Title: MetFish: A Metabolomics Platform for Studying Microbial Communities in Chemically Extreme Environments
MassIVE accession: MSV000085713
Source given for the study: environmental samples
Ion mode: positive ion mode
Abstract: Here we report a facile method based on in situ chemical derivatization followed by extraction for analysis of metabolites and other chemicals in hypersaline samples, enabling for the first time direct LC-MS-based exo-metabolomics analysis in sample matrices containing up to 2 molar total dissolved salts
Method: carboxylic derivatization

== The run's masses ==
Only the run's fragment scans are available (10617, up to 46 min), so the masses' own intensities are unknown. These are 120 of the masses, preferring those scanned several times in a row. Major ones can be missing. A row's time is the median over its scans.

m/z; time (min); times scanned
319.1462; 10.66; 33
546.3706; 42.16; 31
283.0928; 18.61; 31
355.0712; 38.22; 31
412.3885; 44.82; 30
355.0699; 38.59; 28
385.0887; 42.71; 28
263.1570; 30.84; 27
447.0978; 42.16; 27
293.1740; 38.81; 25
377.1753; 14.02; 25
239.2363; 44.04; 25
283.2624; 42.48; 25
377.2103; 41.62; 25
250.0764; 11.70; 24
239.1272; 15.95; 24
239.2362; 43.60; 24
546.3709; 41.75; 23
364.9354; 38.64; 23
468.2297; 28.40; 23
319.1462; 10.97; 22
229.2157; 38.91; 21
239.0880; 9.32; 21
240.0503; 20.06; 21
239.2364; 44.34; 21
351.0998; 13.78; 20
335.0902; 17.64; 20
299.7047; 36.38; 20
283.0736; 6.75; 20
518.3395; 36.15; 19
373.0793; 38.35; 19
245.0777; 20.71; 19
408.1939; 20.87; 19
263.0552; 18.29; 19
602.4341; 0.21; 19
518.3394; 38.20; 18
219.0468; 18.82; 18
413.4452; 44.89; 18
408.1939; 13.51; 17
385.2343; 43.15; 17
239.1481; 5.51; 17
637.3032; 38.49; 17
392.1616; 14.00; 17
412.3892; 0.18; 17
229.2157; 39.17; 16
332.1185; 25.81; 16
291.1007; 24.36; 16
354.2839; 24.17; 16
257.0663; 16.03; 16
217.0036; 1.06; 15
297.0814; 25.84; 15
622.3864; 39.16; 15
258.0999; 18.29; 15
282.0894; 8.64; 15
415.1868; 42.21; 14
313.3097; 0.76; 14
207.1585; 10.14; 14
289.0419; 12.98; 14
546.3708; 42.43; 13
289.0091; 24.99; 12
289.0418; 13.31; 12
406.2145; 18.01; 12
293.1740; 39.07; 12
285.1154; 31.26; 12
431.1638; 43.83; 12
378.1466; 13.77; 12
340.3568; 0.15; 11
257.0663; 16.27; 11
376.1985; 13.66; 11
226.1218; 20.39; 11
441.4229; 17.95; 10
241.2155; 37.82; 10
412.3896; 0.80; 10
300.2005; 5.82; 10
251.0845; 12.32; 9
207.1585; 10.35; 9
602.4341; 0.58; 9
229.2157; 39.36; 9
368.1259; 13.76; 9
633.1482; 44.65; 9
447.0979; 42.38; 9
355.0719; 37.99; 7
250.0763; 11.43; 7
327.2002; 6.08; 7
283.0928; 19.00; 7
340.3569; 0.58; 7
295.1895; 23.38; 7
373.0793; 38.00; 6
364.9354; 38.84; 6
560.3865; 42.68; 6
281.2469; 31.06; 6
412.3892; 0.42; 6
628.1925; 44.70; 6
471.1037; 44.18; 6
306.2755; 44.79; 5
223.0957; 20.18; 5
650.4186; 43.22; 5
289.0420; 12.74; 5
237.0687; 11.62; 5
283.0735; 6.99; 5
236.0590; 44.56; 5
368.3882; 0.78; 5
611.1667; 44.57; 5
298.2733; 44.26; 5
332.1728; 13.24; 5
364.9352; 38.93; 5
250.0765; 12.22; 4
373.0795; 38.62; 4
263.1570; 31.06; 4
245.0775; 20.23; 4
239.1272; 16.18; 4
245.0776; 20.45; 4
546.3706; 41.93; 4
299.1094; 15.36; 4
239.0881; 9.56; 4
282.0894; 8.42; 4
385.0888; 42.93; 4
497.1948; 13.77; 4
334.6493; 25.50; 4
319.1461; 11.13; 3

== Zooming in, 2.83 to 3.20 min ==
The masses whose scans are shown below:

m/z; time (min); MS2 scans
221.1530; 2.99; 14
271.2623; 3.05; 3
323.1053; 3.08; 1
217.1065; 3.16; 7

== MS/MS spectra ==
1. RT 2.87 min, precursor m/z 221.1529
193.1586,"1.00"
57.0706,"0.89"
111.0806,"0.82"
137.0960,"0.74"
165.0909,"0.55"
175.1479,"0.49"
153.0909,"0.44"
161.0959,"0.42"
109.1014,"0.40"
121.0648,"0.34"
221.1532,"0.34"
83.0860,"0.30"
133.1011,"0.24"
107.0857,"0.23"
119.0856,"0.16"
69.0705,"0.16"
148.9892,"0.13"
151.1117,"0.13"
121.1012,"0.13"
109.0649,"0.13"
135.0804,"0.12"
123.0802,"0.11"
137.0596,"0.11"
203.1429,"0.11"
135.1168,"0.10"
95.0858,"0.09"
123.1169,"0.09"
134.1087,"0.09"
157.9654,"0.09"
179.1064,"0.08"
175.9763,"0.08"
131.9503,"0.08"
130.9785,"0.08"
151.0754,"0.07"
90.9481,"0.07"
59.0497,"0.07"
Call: Ion formula C14H21O2+; adduct and structure open.

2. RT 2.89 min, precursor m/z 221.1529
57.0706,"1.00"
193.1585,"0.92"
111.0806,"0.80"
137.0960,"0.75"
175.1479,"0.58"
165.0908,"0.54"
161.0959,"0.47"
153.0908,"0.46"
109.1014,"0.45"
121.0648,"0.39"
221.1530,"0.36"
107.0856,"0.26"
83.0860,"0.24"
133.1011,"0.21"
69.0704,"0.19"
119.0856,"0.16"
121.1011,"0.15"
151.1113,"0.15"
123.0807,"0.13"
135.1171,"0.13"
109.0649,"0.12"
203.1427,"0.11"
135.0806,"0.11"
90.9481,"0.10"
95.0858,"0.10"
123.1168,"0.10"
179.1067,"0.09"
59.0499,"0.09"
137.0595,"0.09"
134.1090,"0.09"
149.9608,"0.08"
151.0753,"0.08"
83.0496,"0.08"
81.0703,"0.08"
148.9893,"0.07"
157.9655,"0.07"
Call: Assigned product ions: 193.1585 C13H21O+, 175.1479 C13H19+, 165.0908 C10H13O2+, 137.0960 C9H13O+, 111.0806 C7H11O+, 57.0706 C4H9+. Ion formula C14H21O2+; adduct and structure open.

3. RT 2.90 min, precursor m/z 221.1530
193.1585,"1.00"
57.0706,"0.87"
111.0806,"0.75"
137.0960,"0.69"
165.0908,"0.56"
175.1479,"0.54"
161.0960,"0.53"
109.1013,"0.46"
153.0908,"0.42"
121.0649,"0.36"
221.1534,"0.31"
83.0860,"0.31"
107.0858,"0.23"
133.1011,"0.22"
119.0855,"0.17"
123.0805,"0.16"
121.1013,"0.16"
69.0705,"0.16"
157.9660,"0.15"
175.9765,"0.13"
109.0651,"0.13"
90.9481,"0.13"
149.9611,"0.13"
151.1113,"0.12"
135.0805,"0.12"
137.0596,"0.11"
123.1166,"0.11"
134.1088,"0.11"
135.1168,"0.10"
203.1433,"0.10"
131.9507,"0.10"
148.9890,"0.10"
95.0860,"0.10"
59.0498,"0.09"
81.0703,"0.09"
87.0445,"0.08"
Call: Ion formula C14H21O2+; adduct and structure open.

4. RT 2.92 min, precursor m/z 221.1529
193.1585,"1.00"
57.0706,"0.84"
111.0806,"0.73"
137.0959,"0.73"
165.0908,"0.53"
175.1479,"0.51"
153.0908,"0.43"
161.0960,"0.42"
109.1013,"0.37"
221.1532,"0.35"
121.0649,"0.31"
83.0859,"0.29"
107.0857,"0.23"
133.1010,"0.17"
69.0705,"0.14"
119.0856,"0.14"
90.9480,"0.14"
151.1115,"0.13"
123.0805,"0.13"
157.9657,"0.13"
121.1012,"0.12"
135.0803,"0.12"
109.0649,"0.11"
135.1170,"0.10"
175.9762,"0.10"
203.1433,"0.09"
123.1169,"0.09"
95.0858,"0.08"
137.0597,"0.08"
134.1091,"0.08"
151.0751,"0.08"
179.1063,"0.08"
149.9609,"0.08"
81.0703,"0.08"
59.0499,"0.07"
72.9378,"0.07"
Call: Ion formula C14H21O2+; adduct and structure open.

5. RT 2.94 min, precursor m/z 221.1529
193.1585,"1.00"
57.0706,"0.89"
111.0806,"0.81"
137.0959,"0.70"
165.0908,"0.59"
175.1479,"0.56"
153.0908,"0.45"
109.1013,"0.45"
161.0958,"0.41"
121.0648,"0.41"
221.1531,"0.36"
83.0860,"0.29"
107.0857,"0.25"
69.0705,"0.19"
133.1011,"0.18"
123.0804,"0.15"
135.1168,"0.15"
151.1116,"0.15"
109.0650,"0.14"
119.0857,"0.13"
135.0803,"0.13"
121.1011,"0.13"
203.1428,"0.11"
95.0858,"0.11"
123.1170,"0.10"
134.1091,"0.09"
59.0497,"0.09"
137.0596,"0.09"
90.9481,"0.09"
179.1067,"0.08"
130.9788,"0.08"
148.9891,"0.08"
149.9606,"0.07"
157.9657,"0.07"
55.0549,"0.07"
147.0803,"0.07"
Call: Fragment formulas: 193.1585 C13H21O+, 57.0706 C4H9+. Ion formula C14H21O2+; adduct and structure open.

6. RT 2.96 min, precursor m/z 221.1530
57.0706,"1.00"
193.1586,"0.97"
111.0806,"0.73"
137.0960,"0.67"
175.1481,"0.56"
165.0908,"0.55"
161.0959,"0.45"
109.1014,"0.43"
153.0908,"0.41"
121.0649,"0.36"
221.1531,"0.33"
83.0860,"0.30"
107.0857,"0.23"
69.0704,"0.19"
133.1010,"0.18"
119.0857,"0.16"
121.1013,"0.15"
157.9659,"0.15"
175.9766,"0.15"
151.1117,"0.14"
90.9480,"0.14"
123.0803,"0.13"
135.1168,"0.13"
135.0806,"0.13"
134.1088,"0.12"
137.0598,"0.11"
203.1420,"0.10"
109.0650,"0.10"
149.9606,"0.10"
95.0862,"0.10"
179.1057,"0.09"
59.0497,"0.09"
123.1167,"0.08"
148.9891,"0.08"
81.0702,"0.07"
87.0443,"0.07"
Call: Assigned ions: 193.1586 C13H21O+, 111.0806 C7H11O+, 57.0706 C4H9+. Ion formula C14H21O2+; adduct and structure open.

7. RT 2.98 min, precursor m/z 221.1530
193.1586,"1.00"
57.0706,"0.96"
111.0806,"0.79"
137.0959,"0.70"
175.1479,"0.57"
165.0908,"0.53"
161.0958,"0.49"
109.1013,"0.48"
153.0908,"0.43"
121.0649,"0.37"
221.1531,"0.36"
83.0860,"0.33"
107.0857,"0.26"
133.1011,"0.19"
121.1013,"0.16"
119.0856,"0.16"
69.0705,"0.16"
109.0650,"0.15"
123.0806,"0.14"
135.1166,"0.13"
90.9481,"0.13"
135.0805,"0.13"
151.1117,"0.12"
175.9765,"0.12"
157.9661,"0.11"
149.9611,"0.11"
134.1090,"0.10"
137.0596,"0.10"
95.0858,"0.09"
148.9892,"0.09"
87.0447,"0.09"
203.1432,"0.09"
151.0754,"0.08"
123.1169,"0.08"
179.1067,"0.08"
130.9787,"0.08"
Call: Fragments: 193.1586 C13H21O+, 57.0706 C4H9+. Ion formula C14H21O2+; adduct and structure open.

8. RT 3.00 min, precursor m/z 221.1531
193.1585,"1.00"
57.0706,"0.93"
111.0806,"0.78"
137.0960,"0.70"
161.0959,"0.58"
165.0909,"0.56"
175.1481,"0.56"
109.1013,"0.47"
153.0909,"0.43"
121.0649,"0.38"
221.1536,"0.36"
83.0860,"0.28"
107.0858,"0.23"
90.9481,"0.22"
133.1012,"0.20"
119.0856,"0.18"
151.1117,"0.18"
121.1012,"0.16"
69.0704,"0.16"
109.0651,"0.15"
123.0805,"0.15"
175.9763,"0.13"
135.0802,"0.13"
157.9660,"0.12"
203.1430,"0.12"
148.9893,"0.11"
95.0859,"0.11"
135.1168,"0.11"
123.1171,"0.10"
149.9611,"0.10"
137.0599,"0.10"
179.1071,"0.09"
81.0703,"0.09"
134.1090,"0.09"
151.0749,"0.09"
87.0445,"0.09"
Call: Ion formula C14H21O2+; adduct and structure open.

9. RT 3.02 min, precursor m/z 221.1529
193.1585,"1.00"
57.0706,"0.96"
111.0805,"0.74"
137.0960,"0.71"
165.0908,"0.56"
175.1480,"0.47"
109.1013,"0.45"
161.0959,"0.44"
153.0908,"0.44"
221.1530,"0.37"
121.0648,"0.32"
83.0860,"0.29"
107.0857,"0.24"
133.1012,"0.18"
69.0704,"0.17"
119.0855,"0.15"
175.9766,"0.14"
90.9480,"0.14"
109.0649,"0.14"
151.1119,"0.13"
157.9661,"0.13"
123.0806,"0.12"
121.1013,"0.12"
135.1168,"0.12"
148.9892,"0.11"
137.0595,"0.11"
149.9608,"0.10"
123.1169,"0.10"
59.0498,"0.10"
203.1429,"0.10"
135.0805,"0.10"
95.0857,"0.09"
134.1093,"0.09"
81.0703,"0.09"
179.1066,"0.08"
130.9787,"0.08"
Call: Ion formula C14H21O2+; adduct and structure open.

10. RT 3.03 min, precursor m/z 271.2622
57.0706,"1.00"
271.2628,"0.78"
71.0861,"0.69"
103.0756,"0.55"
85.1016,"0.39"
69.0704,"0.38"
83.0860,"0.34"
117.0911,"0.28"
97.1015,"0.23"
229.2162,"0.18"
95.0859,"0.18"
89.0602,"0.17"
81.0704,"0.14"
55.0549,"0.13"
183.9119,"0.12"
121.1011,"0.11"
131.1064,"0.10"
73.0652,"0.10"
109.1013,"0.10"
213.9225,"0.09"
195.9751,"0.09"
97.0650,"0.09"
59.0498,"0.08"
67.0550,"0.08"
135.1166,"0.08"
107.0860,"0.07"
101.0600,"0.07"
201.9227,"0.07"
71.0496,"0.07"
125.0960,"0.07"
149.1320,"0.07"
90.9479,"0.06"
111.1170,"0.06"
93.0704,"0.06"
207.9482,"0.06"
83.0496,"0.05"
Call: Fragments: 103.0756 C5H11O2+, 85.1016 C6H13+, 71.0861 C5H11+, 57.0706 C4H9+. Ion C17H35O2+, likely [M+H]+ of C17H34O2; structure open. Class: Fatty Acyls.
Chance of each structure for C17H34O2 [M+H]+:
- Methyl hexadecanoate, CCCCCCCCCCCCCCCC(=O)OC: 0.38
- something else: 0.62

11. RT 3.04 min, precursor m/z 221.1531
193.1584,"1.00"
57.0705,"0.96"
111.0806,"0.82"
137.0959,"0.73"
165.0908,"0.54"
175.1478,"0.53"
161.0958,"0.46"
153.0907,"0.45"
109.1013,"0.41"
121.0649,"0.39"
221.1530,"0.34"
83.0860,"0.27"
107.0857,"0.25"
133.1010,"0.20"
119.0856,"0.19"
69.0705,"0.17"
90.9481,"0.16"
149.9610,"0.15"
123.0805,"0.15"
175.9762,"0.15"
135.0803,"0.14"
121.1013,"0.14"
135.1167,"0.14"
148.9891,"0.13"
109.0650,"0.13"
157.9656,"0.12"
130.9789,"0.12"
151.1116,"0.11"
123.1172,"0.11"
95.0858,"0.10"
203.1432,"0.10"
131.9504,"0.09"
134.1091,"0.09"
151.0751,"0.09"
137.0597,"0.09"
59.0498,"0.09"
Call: Ion formula C14H21O2+; adduct and structure open.

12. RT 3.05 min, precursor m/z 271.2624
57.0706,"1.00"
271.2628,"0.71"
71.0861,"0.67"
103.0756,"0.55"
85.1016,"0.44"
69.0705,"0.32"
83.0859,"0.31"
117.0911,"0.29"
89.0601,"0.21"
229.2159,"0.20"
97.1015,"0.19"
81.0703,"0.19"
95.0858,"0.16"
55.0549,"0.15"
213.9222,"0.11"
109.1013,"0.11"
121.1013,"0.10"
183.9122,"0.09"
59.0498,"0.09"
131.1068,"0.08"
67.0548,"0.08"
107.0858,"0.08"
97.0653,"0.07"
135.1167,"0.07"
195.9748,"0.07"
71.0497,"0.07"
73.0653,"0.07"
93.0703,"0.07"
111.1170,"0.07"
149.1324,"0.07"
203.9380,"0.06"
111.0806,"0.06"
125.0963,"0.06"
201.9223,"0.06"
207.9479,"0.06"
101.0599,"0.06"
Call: Peaks explained: 103.0756 C5H11O2+, 85.1016 C6H13+, 83.0859 C6H11+, 71.0861 C5H11+, 69.0705 C5H9+, 57.0706 C4H9+. Ion C17H35O2+, likely [M+H]+ of C17H34O2; structure open. Class: Fatty Acyls.
Chance of each structure for C17H34O2 [M+H]+:
- Methyl hexadecanoate, CCCCCCCCCCCCCCCC(=O)OC: 0.38
- something else: 0.62

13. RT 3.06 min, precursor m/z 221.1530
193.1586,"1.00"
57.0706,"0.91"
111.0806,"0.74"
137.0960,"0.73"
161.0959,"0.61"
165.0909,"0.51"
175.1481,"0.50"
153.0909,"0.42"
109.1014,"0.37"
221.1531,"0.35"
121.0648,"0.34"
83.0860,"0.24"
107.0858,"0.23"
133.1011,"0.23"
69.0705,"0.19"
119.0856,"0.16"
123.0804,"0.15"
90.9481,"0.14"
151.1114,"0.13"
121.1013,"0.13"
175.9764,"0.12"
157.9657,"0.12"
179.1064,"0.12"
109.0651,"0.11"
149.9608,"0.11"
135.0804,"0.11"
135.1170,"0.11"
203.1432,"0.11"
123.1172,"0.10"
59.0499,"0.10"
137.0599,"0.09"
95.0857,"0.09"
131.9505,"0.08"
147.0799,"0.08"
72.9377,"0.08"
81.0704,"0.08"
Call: Ion formula C14H21O2+; adduct and structure open.

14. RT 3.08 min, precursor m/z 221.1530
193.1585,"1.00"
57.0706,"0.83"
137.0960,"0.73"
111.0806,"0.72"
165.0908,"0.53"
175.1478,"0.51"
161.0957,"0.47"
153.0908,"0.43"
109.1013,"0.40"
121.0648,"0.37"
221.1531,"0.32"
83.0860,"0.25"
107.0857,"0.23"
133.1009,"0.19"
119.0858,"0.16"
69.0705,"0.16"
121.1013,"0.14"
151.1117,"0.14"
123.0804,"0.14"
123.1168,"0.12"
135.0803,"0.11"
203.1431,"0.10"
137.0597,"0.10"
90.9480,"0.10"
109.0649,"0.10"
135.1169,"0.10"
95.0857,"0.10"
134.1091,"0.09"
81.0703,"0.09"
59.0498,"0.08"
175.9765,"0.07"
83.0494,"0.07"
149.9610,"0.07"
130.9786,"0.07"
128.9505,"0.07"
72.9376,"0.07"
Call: Peaks explained: 193.1585 C13H21O+, 137.0960 C9H13O+, 111.0806 C7H11O+, 57.0706 C4H9+. Ion formula C14H21O2+; adduct and structure open.

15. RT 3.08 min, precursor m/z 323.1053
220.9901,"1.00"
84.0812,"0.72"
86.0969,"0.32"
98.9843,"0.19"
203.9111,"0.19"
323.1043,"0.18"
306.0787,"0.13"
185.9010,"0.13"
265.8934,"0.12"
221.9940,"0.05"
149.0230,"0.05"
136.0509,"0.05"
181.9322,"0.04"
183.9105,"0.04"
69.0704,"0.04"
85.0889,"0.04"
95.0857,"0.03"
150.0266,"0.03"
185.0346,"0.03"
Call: Best ion formula, uncertain: C15H19N2O4S+. This scan alone may not settle the call.

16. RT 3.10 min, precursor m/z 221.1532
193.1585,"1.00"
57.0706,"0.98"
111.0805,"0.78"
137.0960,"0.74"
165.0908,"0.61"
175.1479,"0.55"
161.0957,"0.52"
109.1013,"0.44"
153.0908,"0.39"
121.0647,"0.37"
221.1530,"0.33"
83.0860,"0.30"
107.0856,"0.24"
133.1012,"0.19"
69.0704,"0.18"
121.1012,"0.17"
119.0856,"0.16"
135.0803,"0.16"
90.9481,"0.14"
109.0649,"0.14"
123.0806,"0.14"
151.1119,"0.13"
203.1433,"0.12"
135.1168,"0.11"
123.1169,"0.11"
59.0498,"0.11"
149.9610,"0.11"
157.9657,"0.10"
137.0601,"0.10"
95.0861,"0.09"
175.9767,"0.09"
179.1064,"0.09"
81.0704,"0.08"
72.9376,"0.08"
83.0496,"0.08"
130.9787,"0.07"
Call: Ion formula C14H21O2+; adduct and structure open.

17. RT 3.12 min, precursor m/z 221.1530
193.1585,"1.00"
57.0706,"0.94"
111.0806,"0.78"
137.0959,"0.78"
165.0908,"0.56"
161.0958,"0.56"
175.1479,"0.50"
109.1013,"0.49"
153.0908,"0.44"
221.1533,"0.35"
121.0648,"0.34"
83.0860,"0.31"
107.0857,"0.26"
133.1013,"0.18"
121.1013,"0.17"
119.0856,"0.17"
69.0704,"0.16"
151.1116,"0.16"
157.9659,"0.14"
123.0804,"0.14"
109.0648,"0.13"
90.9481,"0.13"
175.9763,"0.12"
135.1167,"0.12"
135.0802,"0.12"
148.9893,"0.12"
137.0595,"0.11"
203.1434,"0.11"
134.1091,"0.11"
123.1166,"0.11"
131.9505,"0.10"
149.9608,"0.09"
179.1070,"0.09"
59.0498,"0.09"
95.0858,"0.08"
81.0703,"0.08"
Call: Ion formula C14H21O2+; adduct and structure open.

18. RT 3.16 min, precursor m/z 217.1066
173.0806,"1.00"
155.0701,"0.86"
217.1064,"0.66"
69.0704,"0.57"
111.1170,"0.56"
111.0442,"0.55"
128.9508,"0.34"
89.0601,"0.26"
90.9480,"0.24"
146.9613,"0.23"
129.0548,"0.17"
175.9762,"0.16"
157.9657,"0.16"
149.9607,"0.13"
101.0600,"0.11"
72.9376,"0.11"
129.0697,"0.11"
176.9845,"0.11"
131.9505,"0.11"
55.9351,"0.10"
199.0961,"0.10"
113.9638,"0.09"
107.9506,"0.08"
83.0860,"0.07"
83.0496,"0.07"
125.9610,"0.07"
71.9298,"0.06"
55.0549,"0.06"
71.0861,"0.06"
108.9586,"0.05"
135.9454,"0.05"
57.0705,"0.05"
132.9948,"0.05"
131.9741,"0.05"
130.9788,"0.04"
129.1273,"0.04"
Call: Ion C10H17O5+, likely [M+H]+ of C10H16O5; structure open.

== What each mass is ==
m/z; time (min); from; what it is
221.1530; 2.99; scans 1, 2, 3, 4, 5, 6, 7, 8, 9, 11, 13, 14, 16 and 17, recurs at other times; C14H21O2+ (perhaps background, or a peak's tail)
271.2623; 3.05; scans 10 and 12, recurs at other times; probably C17H34O2 [M+H]+ (perhaps background, or a peak's tail)
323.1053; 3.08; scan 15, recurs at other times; tentatively C15H19N2O4S+ (perhaps background, or a peak's tail)
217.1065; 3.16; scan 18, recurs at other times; probably C10H16O5 [M+H]+ (perhaps background, or a peak's tail)